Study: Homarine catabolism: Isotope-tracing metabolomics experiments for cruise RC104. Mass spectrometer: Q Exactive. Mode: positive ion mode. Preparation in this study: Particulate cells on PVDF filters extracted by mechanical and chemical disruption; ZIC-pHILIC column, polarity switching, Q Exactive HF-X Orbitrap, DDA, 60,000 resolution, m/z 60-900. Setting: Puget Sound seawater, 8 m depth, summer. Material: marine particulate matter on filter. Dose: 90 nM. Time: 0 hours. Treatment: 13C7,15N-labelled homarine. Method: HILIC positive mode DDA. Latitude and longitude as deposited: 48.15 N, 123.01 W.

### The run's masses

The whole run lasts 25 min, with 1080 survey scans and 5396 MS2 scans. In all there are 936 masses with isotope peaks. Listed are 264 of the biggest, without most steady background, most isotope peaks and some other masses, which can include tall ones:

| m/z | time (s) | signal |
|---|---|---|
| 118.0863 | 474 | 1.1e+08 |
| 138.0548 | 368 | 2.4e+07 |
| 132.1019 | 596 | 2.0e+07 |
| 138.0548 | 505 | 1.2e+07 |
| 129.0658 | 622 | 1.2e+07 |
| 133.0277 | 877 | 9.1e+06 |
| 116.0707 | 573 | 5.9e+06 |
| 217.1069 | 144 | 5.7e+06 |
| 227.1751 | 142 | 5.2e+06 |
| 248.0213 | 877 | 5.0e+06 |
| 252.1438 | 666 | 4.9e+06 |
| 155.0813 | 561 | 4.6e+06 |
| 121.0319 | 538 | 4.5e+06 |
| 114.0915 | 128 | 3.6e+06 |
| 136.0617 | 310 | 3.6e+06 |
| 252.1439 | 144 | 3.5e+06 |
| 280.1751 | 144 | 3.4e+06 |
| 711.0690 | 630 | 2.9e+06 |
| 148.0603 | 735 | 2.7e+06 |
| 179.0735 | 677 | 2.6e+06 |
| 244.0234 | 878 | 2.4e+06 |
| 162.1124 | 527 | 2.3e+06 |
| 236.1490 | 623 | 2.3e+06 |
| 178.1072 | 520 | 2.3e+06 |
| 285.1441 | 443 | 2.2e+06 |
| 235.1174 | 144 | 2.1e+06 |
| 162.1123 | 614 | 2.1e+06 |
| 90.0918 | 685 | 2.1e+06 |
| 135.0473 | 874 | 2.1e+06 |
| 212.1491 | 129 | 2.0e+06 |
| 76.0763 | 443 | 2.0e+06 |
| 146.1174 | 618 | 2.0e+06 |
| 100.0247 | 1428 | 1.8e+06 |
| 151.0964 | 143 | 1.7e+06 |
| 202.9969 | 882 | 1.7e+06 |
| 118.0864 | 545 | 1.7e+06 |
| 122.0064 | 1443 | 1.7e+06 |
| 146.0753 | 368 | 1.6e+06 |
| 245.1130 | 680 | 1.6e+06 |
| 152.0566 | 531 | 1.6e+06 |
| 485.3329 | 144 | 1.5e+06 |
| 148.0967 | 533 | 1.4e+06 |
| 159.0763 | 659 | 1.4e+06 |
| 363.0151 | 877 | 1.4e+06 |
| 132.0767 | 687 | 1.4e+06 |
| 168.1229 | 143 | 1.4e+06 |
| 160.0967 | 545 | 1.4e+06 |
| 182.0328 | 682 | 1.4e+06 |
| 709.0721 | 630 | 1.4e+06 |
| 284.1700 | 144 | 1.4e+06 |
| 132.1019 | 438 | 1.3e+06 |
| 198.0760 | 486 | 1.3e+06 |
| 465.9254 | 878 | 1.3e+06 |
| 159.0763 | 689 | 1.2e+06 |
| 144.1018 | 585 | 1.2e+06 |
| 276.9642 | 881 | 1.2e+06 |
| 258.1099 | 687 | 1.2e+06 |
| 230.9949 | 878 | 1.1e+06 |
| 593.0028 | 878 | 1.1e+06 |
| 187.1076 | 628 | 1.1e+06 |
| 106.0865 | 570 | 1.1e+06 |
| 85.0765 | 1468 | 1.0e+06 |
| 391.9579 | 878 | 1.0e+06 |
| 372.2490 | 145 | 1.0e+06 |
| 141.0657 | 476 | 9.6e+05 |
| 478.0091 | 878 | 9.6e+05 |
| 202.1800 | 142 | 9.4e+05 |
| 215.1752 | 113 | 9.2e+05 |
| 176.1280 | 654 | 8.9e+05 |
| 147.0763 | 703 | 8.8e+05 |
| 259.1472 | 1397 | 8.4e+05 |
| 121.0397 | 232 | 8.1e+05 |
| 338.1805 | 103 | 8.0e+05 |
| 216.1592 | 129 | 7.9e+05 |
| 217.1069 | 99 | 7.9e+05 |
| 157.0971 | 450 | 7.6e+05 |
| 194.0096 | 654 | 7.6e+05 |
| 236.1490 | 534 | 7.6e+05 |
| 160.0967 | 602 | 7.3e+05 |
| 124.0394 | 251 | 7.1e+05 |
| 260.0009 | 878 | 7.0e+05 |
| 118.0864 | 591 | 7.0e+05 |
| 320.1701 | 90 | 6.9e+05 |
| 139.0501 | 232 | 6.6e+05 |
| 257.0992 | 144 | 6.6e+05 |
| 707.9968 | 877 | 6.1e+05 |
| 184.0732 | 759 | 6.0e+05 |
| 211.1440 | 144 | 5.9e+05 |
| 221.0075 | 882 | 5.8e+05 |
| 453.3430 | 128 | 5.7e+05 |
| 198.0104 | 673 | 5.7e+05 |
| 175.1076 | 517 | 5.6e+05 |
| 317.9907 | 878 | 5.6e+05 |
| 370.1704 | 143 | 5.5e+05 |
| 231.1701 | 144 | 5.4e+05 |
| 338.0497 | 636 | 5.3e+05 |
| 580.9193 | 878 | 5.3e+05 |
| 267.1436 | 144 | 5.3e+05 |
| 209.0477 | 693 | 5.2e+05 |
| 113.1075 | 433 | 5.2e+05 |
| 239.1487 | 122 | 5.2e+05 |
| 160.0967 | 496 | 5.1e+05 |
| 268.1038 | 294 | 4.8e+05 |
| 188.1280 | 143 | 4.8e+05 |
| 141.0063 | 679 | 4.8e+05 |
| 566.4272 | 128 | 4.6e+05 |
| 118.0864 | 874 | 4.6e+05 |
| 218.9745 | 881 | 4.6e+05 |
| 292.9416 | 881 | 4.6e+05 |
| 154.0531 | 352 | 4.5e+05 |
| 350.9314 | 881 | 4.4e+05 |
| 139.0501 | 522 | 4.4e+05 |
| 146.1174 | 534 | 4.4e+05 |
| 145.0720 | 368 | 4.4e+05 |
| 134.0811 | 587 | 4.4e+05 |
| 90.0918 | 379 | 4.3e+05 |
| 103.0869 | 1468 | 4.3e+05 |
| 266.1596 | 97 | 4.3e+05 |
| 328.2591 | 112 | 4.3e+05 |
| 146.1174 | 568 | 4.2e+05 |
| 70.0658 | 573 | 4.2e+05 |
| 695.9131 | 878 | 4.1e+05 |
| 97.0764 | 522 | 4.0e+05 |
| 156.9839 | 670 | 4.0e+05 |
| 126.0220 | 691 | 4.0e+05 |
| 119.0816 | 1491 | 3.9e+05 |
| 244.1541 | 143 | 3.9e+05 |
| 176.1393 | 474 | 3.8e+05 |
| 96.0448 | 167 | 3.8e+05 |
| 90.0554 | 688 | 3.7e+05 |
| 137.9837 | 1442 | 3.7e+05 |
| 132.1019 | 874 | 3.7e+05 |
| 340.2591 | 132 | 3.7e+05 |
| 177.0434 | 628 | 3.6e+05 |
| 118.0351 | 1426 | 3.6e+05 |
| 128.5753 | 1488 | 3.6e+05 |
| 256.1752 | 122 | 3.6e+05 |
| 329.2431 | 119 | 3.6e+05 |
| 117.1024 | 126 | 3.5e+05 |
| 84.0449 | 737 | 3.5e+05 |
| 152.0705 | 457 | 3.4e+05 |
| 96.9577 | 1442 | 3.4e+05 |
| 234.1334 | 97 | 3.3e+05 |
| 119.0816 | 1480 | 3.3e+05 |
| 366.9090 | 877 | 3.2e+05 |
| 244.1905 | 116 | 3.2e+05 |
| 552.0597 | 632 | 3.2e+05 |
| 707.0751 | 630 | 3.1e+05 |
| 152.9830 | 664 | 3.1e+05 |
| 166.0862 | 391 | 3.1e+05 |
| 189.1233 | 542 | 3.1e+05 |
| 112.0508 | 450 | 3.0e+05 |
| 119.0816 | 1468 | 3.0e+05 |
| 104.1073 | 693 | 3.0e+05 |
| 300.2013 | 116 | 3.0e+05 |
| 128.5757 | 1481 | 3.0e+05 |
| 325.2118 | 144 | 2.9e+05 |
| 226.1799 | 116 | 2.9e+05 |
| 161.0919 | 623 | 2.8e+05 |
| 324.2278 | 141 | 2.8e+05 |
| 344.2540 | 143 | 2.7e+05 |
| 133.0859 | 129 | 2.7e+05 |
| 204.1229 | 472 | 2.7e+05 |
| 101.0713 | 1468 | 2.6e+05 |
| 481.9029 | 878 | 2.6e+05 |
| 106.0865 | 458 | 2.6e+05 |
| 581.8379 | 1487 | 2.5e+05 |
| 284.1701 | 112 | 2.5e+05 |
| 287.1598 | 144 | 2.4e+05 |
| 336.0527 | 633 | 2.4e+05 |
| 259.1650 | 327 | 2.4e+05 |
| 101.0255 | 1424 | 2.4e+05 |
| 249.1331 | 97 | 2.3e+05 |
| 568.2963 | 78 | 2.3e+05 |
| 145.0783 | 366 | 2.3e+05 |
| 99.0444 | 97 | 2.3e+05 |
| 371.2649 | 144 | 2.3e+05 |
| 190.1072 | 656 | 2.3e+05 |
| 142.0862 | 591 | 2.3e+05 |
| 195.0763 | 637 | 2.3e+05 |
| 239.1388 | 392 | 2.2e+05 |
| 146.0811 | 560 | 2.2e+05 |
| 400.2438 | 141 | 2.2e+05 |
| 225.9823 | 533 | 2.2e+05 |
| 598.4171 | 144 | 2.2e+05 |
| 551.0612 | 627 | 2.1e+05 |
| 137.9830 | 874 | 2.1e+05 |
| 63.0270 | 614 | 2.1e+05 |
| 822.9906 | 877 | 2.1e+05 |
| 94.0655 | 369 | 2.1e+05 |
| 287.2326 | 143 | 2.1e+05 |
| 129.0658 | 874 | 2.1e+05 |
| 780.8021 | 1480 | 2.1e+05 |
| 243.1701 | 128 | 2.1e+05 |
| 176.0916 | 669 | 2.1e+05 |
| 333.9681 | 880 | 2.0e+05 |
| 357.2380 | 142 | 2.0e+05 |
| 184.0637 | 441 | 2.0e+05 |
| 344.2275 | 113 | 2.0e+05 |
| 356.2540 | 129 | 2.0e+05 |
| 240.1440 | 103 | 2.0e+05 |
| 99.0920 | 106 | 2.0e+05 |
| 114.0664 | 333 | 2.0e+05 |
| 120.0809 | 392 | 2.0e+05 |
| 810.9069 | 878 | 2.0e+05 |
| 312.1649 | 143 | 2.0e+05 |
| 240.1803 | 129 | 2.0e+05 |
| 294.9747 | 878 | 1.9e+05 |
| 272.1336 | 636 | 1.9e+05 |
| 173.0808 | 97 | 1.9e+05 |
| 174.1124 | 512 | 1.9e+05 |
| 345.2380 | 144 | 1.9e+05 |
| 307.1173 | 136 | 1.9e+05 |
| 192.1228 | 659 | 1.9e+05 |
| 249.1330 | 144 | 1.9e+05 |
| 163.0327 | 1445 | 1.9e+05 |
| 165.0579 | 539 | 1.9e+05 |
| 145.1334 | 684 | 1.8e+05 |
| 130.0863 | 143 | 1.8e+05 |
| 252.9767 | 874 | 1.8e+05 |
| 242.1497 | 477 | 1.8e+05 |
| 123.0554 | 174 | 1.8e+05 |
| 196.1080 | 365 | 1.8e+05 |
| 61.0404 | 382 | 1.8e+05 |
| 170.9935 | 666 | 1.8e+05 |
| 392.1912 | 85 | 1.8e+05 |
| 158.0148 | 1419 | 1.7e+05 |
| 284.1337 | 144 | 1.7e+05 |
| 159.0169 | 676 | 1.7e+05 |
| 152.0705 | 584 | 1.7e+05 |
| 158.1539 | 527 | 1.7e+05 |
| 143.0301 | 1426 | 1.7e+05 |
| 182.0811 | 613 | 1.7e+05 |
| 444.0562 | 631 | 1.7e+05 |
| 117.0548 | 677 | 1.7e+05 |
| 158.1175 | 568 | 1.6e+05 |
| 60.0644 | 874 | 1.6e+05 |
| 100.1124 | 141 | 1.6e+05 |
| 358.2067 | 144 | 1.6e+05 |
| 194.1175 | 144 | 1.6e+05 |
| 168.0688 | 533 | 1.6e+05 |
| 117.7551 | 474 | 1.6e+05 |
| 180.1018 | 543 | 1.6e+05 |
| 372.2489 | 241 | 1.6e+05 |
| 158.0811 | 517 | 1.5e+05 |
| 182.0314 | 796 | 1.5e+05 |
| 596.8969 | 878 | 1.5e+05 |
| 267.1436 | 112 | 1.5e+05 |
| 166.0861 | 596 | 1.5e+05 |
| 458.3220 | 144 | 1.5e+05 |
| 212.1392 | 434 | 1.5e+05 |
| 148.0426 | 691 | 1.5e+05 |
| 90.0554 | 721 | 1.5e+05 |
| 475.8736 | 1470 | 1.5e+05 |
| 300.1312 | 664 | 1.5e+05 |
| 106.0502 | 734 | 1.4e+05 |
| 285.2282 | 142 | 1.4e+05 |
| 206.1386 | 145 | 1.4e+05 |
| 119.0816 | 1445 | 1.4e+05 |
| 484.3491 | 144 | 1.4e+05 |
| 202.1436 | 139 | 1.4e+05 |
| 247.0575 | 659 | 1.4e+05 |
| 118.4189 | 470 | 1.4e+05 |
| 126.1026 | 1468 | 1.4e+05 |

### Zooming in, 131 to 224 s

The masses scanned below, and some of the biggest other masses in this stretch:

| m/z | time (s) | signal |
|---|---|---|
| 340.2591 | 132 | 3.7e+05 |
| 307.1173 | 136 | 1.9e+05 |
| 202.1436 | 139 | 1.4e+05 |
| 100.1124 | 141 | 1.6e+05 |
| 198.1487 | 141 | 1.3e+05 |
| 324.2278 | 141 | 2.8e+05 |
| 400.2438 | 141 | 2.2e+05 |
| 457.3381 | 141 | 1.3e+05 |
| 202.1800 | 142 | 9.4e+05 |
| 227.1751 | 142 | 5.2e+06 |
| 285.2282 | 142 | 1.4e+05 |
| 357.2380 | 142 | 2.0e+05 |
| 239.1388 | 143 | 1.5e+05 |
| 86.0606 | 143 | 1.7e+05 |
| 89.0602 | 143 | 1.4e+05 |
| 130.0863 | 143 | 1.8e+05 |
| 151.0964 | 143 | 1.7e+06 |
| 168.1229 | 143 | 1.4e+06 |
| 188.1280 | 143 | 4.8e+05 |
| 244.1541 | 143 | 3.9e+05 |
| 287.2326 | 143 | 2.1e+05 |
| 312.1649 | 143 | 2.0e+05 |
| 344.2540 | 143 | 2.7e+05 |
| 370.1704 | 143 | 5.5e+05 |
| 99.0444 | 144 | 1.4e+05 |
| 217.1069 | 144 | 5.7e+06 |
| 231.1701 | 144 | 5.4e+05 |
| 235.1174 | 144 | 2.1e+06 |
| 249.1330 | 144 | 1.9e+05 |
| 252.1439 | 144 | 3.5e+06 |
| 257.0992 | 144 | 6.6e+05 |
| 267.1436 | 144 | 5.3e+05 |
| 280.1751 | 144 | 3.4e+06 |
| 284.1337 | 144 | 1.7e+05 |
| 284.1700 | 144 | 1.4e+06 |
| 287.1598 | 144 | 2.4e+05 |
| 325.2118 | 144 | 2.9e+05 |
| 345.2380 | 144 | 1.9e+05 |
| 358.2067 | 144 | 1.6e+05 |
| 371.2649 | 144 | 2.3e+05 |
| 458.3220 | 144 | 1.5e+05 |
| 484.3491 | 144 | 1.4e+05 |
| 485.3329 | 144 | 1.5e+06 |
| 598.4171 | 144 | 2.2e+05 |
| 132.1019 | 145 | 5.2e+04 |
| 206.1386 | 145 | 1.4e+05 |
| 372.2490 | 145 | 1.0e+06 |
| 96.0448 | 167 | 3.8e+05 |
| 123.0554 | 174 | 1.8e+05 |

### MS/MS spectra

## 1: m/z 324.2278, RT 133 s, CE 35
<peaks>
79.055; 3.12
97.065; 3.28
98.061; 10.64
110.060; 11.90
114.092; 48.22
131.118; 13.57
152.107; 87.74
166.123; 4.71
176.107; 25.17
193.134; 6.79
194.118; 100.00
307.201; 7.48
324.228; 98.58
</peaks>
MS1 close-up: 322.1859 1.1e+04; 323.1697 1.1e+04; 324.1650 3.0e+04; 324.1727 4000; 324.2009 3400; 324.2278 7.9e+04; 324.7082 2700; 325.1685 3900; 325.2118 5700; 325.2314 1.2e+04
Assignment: Likely formula C17H29N3O3 ([M+H]+, ion C17H30N3O3+). Confidence 0.86.
Peak formulas, by exact mass:
- m/z 98.061 C5H8NO+
- m/z 110.060 C6H8NO+
- m/z 114.092 C6H12NO+
- m/z 131.118 C6H15N2O+
- m/z 152.107 C9H14NO+
- m/z 166.123 C10H16NO+
- m/z 176.107 C11H14NO+
- m/z 193.134 C11H17N2O+
- m/z 194.118 C11H16NO2+
- m/z 324.228 C17H30N3O3+ precursor

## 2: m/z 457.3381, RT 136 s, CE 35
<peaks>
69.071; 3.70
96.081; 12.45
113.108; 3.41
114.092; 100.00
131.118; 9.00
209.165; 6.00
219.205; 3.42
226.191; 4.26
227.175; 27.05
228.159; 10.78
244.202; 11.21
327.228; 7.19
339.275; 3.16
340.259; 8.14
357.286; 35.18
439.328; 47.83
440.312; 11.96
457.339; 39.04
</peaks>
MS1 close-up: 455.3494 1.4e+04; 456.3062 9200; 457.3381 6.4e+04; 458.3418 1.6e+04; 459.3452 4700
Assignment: Likely formula C23H44N4O5 ([M+H]+, ion C23H45N4O5+). Confidence 0.85.
Peak formulas, by exact mass:
- m/z 96.081 C6H10N+
- m/z 114.092 C6H12NO+
- m/z 131.118 C6H15N2O+
- m/z 209.165 C12H21N2O+
- m/z 226.191 C12H24N3O+
- m/z 227.175 C12H23N2O2+
- m/z 228.159 C12H22NO3+
- m/z 244.202 C12H26N3O2+
- m/z 327.228 C17H31N2O4+
- m/z 340.259 C18H34N3O3+
- m/z 357.286 C18H37N4O3+
- m/z 439.328 C23H43N4O4+ loss of H2O
- m/z 440.312 C23H42N3O5+ loss of NH3
- m/z 457.339 C23H45N4O5+ precursor

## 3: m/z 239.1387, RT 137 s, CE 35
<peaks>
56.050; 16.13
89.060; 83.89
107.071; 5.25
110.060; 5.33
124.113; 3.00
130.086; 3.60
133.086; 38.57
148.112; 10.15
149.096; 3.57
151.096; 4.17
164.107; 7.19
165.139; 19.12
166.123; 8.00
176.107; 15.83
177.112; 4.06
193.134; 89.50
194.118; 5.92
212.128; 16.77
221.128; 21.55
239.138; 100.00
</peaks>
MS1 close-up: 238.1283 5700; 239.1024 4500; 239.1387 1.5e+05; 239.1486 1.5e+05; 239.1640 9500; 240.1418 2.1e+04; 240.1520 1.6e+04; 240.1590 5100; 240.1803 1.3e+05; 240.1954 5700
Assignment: Tentative composition C12H19N2O3+. Confidence 0.81. The spectrum may be mixed.
Peak formulas, by exact mass:
- m/z 56.050 C3H6N+
- m/z 107.071 C4H11O3+
- m/z 110.060 C6H8NO+
- m/z 130.086 C6H12NO2+
- m/z 148.112 C10H14N+ loss of C2H5NO3
- m/z 164.107 C10H14NO+ loss of C2H5NO2
- m/z 165.139 C10H17N2+ loss of C2H2O3
- m/z 166.123 C10H16NO+ loss of C2H3NO2
- m/z 176.107 C11H14NO+ loss of CH5NO2
- m/z 193.134 C11H17N2O+ loss of CH2O2
- m/z 194.118 C11H16NO2+ loss of CH3NO
- m/z 212.128 C11H18NO3+ loss of HCN
- m/z 221.128 C12H17N2O2+ loss of H2O
- m/z 239.138 C12H19N2O3+ precursor

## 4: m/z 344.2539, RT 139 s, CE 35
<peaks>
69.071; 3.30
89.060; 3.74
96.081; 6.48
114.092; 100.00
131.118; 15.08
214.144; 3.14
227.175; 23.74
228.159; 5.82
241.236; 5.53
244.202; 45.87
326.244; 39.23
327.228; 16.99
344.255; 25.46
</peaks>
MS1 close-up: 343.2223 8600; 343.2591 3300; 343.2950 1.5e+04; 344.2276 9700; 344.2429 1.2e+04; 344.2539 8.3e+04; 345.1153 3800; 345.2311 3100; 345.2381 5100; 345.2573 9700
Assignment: Likely formula C17H33N3O4 ([M+H]+, ion C17H34N3O4+). Confidence 0.89.
Peak formulas, by exact mass:
- m/z 96.081 C6H10N+
- m/z 114.092 C6H12NO+
- m/z 131.118 C6H15N2O+
- m/z 227.175 C12H23N2O2+
- m/z 228.159 C12H22NO3+
- m/z 244.202 C12H26N3O2+
- m/z 326.244 C17H32N3O3+ loss of H2O
- m/z 344.255 C17H34N3O4+ precursor

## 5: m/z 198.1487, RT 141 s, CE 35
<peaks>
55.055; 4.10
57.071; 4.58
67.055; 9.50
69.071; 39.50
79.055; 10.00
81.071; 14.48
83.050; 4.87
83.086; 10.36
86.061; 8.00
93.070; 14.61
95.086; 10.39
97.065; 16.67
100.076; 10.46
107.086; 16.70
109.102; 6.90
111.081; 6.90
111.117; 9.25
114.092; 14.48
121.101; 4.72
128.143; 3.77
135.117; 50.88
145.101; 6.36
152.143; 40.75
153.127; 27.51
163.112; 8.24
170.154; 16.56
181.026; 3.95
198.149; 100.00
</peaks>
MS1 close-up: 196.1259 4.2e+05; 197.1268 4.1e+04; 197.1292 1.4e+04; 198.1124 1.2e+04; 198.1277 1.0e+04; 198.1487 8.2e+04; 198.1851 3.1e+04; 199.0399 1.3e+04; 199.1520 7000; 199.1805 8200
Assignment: Ion formula C11H20NO2+; adduct and structure open. Confidence 1.00.
Peak formulas, by exact mass:
- m/z 55.055 C4H7+
- m/z 57.071 C4H9+
- m/z 67.055 C5H7+
- m/z 69.071 C5H9+
- m/z 79.055 C6H7+
- m/z 81.071 C6H9+
- m/z 83.050 C5H7O+
- m/z 83.086 C6H11+
- m/z 86.061 C4H8NO+
- m/z 93.070 C7H9+
- m/z 95.086 C7H11+
- m/z 97.065 C6H9O+
- m/z 100.076 C5H10NO+ loss of C6H10O
- m/z 107.086 C8H11+ loss of C3H9NO2
- m/z 109.102 C8H13+ loss of C3H7NO2
- m/z 111.081 C7H11O+ loss of C4H9NO
- m/z 111.117 C8H15+ loss of C3H5NO2
- m/z 114.092 C6H12NO+ loss of C5H8O
- m/z 121.101 C9H13+ loss of C2H7NO2
- m/z 128.143 C8H18N+ loss of C3H2O2
- m/z 135.117 C10H15+ loss of CH5NO2
- m/z 145.101 C11H13+ loss of 2 H2O + NH3
- m/z 152.143 C10H18N+ loss of CH2O2
- m/z 153.127 C10H17O+ loss of CH3NO
- m/z 163.112 C11H15O+ loss of H2O + NH3
- m/z 170.154 C10H20NO+ loss of CO
- m/z 198.149 C11H20NO2+ precursor
Possible structures for C11H19NO2 [M+H]+ (probability):
- azacyclododecane-2,12-dione, O=C1CCCCCCCCCC(=O)N1 0.11
- none of these 0.89

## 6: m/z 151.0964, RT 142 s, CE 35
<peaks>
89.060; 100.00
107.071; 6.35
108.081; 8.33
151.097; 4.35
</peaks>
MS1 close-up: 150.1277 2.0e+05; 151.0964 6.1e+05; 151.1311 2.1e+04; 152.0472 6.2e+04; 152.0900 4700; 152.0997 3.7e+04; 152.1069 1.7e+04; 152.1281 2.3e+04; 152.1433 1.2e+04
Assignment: Ion formula C6H15O4+; adduct and structure open. Confidence 1.00. Likely class: Organooxygen compounds.
Peak formulas, by exact mass:
- m/z 89.060 C4H9O2+ loss of C2H6O2
- m/z 107.071 C4H11O3+ loss of C2H4O
- m/z 151.097 C6H15O4+ precursor

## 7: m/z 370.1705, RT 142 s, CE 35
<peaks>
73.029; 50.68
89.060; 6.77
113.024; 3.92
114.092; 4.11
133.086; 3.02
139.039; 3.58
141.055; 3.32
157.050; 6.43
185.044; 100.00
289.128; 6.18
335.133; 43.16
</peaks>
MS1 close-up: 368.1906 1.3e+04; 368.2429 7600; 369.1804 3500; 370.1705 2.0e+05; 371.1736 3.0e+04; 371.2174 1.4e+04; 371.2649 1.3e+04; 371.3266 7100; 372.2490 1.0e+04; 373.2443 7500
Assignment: Likely formula C14H24O10 ([M+NH4]+, ion C14H28NO10+). Confidence 0.97.
Peak formulas, by exact mass:
- m/z 73.029 C3H5O2+
- m/z 89.060 C4H9O2+
- m/z 157.050 C7H9O4+
- m/z 185.044 C8H9O5+

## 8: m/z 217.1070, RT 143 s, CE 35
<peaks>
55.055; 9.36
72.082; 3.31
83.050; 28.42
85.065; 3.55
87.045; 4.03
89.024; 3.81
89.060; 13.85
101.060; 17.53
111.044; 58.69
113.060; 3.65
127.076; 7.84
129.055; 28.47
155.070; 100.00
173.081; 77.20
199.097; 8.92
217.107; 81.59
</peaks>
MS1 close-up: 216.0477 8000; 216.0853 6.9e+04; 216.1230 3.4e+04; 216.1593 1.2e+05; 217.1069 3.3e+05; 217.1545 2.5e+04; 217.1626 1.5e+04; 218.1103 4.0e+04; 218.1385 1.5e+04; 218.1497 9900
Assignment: Tentatively Lactone G (AA-DEG), O=C1CCCCC(=O)OCCOCCO1 (C10H16O5, [M+H]+). Confidence 0.62.
Peak formulas, by exact mass:
- m/z 55.055 C4H7+
- m/z 83.050 C5H7O+
- m/z 87.045 C4H7O2+
- m/z 89.060 C4H9O2+
- m/z 101.060 C5H9O2+
- m/z 111.044 C6H7O2+
- m/z 127.076 C7H11O2+ loss of C3H6O3
- m/z 129.055 C6H9O3+ loss of C4H8O2
- m/z 155.070 C8H11O3+ loss of C2H6O2
- m/z 173.081 C8H13O4+ loss of C2H4O
- m/z 199.097 C10H15O4+ loss of H2O
- m/z 217.107 C10H17O5+ precursor
Possible structures for C10H16O5 [M+H]+ (probability):
- Lactone G (AA-DEG), O=C1CCCCC(=O)OCCOCCO1 0.62
- none of these 0.38

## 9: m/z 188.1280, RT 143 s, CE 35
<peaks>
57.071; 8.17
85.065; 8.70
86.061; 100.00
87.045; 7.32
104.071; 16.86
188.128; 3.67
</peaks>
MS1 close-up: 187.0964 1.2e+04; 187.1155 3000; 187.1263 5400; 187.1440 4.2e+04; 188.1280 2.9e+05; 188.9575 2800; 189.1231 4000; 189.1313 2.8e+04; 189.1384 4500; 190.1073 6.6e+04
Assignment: Likely formula C9H17NO3 ([M+H]+, ion C9H18NO3+). Confidence 0.98. Likely class: Carboxylic acids and derivatives.
Peak formulas, by exact mass:
- m/z 57.071 C4H9+
- m/z 85.065 C5H9O+
- m/z 86.061 C4H8NO+
- m/z 87.045 C4H7O2+
- m/z 104.071 C4H10NO2+ loss of C5H8O
- m/z 188.128 C9H18NO3+ precursor

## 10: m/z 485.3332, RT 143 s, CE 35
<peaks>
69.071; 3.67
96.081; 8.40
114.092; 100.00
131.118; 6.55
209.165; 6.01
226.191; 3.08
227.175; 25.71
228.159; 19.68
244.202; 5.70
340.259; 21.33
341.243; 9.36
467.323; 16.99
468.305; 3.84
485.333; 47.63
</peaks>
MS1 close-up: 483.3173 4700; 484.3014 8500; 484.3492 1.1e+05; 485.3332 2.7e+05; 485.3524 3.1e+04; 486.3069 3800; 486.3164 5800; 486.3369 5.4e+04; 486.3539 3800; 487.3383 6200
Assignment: Likely formula C24H44N4O6 ([M+H]+, ion C24H45N4O6+). Confidence 0.92. Likely class: Carboxylic acids and derivatives.
Peak formulas, by exact mass:
- m/z 96.081 C6H10N+
- m/z 114.092 C6H12NO+
- m/z 131.118 C6H15N2O+
- m/z 209.165 C12H21N2O+
- m/z 227.175 C12H23N2O2+
- m/z 228.159 C12H22NO3+
- m/z 244.202 C12H26N3O2+
- m/z 467.323 C24H43N4O5+ loss of H2O
- m/z 485.333 C24H45N4O6+ precursor

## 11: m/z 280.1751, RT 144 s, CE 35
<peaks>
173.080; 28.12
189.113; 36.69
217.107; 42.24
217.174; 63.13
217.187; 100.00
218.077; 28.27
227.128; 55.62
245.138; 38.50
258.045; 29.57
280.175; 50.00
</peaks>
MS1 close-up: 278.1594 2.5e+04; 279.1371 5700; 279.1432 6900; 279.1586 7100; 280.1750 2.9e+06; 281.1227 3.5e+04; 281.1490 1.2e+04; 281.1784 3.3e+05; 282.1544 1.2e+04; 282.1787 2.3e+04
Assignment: Tentative composition C12H26NO6+. A better scan would help confirm this.

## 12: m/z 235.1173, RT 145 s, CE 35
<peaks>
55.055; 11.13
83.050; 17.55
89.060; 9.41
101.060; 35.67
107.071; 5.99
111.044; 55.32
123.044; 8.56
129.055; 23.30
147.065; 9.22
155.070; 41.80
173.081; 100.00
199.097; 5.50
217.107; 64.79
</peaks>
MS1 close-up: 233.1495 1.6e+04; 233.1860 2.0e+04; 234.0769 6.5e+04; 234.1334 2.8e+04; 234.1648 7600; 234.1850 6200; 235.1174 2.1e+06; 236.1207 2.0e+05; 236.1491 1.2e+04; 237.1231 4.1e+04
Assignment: Tentatively 6-[2-(2-hydroxyethoxy)ethoxy]-6-oxohexanoic acid, O=C(O)CCCCC(=O)OCCOCCO (C10H18O6, [M+H]+). Confidence 0.53. Likely class: Hydroxy acids and derivatives.
Peak formulas, by exact mass:
- m/z 55.055 C4H7+
- m/z 83.050 C5H7O+
- m/z 89.060 C4H9O2+
- m/z 101.060 C5H9O2+
- m/z 107.071 C4H11O3+
- m/z 111.044 C6H7O2+
- m/z 123.044 C7H7O2+
- m/z 129.055 C6H9O3+
- m/z 147.065 C6H11O4+ loss of C4H8O2
- m/z 155.070 C8H11O3+
- m/z 173.081 C8H13O4+ loss of C2H6O2
- m/z 199.097 C10H15O4+ loss of 2 H2O
- m/z 217.107 C10H17O5+ loss of H2O
Possible structures for C10H18O6 [M+H]+ (probability):
- 6-[2-(2-hydroxyethoxy)ethoxy]-6-oxohexanoic acid, O=C(O)CCCCC(=O)OCCOCCO 0.53
- bis(2-hydroxyethyl) hexanedioate, O=C(CCCCC(=O)OCCO)OCCO 0.18
- none of these 0.29

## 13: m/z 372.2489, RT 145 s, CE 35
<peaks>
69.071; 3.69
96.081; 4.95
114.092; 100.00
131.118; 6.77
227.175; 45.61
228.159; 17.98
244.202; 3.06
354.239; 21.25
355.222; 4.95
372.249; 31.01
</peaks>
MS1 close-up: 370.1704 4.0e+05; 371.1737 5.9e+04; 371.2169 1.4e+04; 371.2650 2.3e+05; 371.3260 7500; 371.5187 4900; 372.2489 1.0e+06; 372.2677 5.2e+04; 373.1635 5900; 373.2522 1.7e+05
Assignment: Tentative composition C18H34N3O5+. Confidence 0.76.
Peak formulas, by exact mass:
- m/z 96.081 C6H10N+
- m/z 114.092 C6H12NO+
- m/z 131.118 C6H15N2O+
- m/z 227.175 C12H23N2O2+
- m/z 228.159 C12H22NO3+
- m/z 354.239 C18H32N3O4+ loss of H2O
- m/z 372.249 C18H34N3O5+ precursor

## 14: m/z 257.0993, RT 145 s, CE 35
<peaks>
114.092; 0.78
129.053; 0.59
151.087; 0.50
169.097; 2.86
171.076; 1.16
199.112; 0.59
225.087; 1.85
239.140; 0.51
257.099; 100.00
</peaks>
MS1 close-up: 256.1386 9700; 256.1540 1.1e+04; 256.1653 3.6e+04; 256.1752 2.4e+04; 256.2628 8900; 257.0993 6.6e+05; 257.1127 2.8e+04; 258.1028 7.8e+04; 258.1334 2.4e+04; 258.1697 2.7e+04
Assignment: Elutes with scan 12, and together they fit one molecule, C10H18O6, as [M+H]+ there and [M+Na]+ here. That would make the ion C10H18NaO6+.

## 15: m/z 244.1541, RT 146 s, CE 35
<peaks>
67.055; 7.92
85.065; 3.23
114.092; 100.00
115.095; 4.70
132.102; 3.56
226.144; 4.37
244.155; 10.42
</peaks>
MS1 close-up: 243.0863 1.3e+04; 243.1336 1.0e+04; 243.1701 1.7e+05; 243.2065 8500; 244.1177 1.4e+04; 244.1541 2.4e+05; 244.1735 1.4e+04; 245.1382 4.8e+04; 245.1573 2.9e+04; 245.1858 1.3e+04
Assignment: Ion formula C12H22NO4+; adduct and structure open. Confidence 1.00.
Peak formulas, by exact mass:
- m/z 67.055 C5H7+
- m/z 114.092 C6H12NO+
- m/z 226.144 C12H20NO3+ loss of H2O
- m/z 244.155 C12H22NO4+ precursor

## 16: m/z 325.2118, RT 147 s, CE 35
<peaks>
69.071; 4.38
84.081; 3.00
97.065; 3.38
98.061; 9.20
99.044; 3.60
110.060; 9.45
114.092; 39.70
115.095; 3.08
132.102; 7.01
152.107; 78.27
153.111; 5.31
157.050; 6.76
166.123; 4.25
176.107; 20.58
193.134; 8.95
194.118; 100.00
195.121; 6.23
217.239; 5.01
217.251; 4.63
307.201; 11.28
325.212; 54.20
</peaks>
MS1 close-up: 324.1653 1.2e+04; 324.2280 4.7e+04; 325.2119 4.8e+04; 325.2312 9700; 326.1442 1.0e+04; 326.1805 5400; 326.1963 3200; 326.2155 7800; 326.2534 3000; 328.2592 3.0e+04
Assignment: Likely formula C17H28N2O4 ([M+H]+, ion C17H29N2O4+). Confidence 0.82.
Peak formulas, by exact mass:
- m/z 69.071 C5H9+
- m/z 98.061 C5H8NO+
- m/z 110.060 C6H8NO+
- m/z 114.092 C6H12NO+
- m/z 132.102 C6H14NO2+
- m/z 152.107 C9H14NO+
- m/z 157.050 C7H9O4+
- m/z 166.123 C10H16NO+
- m/z 176.107 C11H14NO+
- m/z 193.134 C11H17N2O+
- m/z 194.118 C11H16NO2+
- m/z 325.212 C17H29N2O4+ precursor
Possible structures for C17H28N2O4 [M+H]+ (probability):
- C#CCCC(=O)NCCCCCC(=O)NCCCCCC(=O)O (in silico) 0.10
- none of these 0.90

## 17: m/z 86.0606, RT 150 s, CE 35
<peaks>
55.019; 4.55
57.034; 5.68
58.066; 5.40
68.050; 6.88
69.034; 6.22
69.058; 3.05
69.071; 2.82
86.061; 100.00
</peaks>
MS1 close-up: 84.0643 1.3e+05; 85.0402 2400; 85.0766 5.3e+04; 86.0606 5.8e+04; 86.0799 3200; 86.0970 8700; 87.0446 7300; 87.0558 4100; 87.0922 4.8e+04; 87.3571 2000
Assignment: Elutes with scan 9, which has this ion among its fragments, so it may be a piece formed before the scan. Going by this scan only: Likely formula C4H7NO ([M+H]+, ion C4H8NO+). Confidence 0.89.
Peak formulas, by exact mass:
- m/z 55.019 C3H3O+ loss of CH5N
- m/z 57.034 C3H5O+ loss of CH3N
- m/z 58.066 C3H8N+ loss of CO
- m/z 68.050 C4H6N+ loss of H2O
- m/z 69.034 C4H5O+ loss of NH3
- m/z 86.061 C4H8NO+ precursor
Possible structures for C4H7NO [M+H]+ (probability):
- Methacrylamide, C=C(C)C(N)=O 0.10
- 2-(aminomethyl)prop-2-enal, C=C(C=O)CN 0.04
- cyclopropanecarboxamide, NC(=O)C1CC1 0.04
- 3-ethenyloxiran-2-amine, C=CC1OC1N 0.04
- none of these 0.78

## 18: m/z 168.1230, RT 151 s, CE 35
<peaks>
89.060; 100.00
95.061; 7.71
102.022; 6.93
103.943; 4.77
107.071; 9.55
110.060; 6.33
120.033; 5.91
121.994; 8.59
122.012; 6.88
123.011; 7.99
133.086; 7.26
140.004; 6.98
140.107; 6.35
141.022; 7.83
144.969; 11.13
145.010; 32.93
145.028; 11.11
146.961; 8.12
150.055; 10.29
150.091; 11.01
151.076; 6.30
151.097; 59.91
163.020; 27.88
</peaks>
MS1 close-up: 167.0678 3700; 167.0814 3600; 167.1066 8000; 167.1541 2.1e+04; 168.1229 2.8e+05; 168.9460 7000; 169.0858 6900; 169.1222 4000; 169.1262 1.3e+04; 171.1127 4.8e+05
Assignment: Likely Triethylene glycol, OCCOCCOCCO (C6H14O4, [M+NH4]+). Confidence 0.74. Likely class: Organooxygen compounds.
Peak formulas, by exact mass:
- m/z 89.060 C4H9O2+ (piece *CCOCCO)
- m/z 107.071 C4H11O3+ (piece *OCCOCCO)
- m/z 133.086 C6H13O3+ loss of H2O + NH3
- m/z 151.097 C6H15O4+ loss of NH3
Possible structures for C6H14O4 [M+NH4]+ (probability):
- Triethylene glycol, OCCOCCOCCO 0.74
- none of these 0.26

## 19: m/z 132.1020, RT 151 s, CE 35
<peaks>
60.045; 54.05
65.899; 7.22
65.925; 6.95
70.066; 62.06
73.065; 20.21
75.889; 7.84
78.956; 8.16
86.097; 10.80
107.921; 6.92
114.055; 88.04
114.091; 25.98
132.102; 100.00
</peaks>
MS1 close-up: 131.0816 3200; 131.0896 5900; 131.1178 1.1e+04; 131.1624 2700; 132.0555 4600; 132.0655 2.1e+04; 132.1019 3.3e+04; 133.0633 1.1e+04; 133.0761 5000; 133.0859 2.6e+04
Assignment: Likely formula C6H13NO2 ([M+H]+, ion C6H14NO2+). Confidence 0.86.
Peak formulas, by exact mass:
- m/z 60.045 C2H6NO+ loss of C4H8O
- m/z 70.066 C4H8N+ loss of C2H6O2
- m/z 73.065 C4H9O+ loss of C2H5NO
- m/z 86.097 C5H12N+ loss of CH2O2
- m/z 114.091 C6H12NO+ loss of H2O
- m/z 132.102 C6H14NO2+ precursor

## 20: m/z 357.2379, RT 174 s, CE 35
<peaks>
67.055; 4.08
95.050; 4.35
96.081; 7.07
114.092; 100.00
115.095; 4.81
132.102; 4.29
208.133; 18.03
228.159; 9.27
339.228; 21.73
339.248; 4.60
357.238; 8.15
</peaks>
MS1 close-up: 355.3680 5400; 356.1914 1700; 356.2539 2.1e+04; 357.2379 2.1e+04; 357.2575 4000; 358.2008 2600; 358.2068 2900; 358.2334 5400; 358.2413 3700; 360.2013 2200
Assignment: Likely formula C18H32N2O5 ([M+H]+, ion C18H33N2O5+). Confidence 0.95. Likely class: Fatty Acyls.
Peak formulas, by exact mass:
- m/z 67.055 C5H7+
- m/z 95.050 C6H7O+
- m/z 96.081 C6H10N+
- m/z 114.092 C6H12NO+
- m/z 132.102 C6H14NO2+
- m/z 208.133 C12H18NO2+
- m/z 228.159 C12H22NO3+
- m/z 339.228 C18H31N2O4+ loss of H2O
- m/z 357.238 C18H33N2O5+ precursor

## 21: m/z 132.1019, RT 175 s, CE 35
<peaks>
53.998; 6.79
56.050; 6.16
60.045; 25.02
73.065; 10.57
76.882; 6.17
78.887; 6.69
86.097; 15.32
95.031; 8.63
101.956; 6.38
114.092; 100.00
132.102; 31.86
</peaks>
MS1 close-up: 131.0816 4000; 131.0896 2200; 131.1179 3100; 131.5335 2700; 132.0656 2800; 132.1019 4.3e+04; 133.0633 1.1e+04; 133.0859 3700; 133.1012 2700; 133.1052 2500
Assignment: Likely formula C6H13NO2 ([M+H]+, ion C6H14NO2+). Confidence 0.93.
Peak formulas, by exact mass:
- m/z 56.050 C3H6N+ loss of C3H8O2
- m/z 60.045 C2H6NO+ loss of C4H8O
- m/z 73.065 C4H9O+ loss of C2H5NO
- m/z 86.097 C5H12N+ loss of CH2O2
- m/z 114.092 C6H12NO+ loss of H2O
- m/z 132.102 C6H14NO2+ precursor
Possible structures for C6H13NO2 [M+H]+ (probability):
- CC(O)C(C)N(C)C=O (in silico) 0.08
- 2-amino-3-hydroxy-4-methylpentanal, CC(C)C(O)C(N)C=O 0.04
- 2-amino-3-hydroxyhexanal, CCCC(O)C(N)C=O 0.03
- none of these 0.85

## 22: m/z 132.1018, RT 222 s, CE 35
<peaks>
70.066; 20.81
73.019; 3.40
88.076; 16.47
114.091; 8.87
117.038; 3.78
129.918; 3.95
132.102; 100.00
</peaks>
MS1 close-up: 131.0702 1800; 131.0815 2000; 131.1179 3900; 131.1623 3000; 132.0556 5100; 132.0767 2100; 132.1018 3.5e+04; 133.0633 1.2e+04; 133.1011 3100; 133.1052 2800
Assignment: Ion formula C6H14NO2+; adduct and structure open. Confidence 1.00.
Peak formulas, by exact mass:
- m/z 70.066 C4H8N+ loss of C2H6O2
- m/z 88.076 C4H10NO+ loss of C2H4O
- m/z 114.091 C6H12NO+ loss of H2O
- m/z 132.102 C6H14NO2+ precursor

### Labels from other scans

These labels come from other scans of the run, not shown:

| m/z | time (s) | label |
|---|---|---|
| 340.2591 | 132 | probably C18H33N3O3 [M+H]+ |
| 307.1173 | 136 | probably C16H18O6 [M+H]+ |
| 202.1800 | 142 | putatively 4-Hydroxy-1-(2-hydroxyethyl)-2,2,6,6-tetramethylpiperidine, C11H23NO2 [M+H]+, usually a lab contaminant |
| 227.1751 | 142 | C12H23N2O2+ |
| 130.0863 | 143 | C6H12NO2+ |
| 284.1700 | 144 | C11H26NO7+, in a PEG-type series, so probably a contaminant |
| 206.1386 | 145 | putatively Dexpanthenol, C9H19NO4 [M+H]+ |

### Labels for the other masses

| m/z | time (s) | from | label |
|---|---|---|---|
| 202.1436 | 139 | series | probably a PEG-type polymer or detergent, one of a series with steps of C2H4O |
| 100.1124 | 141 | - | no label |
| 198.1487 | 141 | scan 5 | C11H20NO2+ |
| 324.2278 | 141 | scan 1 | probably C17H29N3O3 [M+H]+ |
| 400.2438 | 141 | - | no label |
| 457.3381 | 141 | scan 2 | probably C23H44N4O5 [M+H]+ |
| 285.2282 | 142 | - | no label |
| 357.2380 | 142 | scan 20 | probably C18H32N2O5 [M+H]+ |
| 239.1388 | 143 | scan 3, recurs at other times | tentatively C12H19N2O3+ (the spectrum may be mixed) (perhaps background, or a peak's tail) |
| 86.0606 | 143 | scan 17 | probably C4H7NO [M+H]+ |
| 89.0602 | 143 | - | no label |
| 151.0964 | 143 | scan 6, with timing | probably [M+H]+ of the molecule that gives 168.1229 (likely Triethylene glycol), usually a lab contaminant |
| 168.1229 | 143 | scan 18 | likely Triethylene glycol, C6H14O4 [M+NH4]+, usually a lab contaminant |
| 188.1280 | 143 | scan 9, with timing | probably [M+H-H2O]+ of the molecule that gives 206.1386 (putatively Dexpanthenol) |
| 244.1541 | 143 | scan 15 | C12H22NO4+ |
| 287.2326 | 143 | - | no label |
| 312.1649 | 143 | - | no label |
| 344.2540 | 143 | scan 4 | probably C17H33N3O4 [M+H]+ |
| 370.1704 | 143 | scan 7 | probably C14H24O10 [M+NH4]+ |
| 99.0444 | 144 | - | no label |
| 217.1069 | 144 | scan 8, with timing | tentatively Lactone G (AA-DEG), C10H16O5 [M+H]+, usually a lab contaminant, though it may just be [M+H-H2O]+ of the molecule that gives 235.1174 (C10H18O6), usually a lab contaminant |
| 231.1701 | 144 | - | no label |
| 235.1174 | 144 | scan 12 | tentatively 6-[2-(2-hydroxyethoxy)ethoxy]-6-oxohexanoic acid, C10H18O6 [M+H]+, usually a lab contaminant |
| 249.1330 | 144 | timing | probably [M+H-H2O]+ of the molecule that gives 284.1700 (C11H22O7), in a PEG-type series, so probably a contaminant |
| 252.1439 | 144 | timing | probably [M+NH4]+ of the molecule that gives 235.1174 (C10H18O6), usually a lab contaminant |
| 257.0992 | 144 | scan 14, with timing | probably [M+Na]+ of the molecule that gives 235.1174 (C10H18O6), usually a lab contaminant |
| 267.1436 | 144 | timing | probably [M+H]+ of the molecule that gives 284.1700 (C11H22O7), in a PEG-type series, so probably a contaminant |
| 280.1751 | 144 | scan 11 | tentatively C12H26NO6+ |
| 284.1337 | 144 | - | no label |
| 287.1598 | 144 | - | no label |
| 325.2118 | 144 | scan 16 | probably C17H28N2O4 [M+H]+ |
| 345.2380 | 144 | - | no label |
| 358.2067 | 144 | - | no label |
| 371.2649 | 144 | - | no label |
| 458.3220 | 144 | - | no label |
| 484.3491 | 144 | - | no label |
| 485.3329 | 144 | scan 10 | probably C24H44N4O6 [M+H]+ |
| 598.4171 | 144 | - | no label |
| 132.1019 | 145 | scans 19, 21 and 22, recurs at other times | probably C6H13NO2 [M+H]+ (perhaps background, or a peak's tail) |
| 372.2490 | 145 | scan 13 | tentatively C18H34N3O5+ |
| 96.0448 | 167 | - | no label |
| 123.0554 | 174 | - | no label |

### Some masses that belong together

- At 143 s, 2 masses probably come from one molecule, likely Triethylene glycol (C6H14O4), usually a lab contaminant: 168.1229 [M+NH4]+ and 151.0964 [M+H]+.
- At 144 s, 3 masses probably come from one molecule, tentatively 6-[2-(2-hydroxyethoxy)ethoxy]-6-oxohexanoic acid (C10H18O6), usually a lab contaminant: 235.1174 [M+H]+, 257.0992 [M+Na]+ and 252.1439 [M+NH4]+.
- At 144 s, 3 masses probably come from one molecule, C11H22O7, in a PEG-type series, so probably a contaminant: 284.1700 [M+NH4]+, 267.1436 [M+H]+ and 249.1330 [M+H-H2O]+.
- At 145 s, 2 masses probably come from one molecule, putatively Dexpanthenol (C9H19NO4): 206.1386 [M+H]+ and 188.1280 [M+H-H2O]+.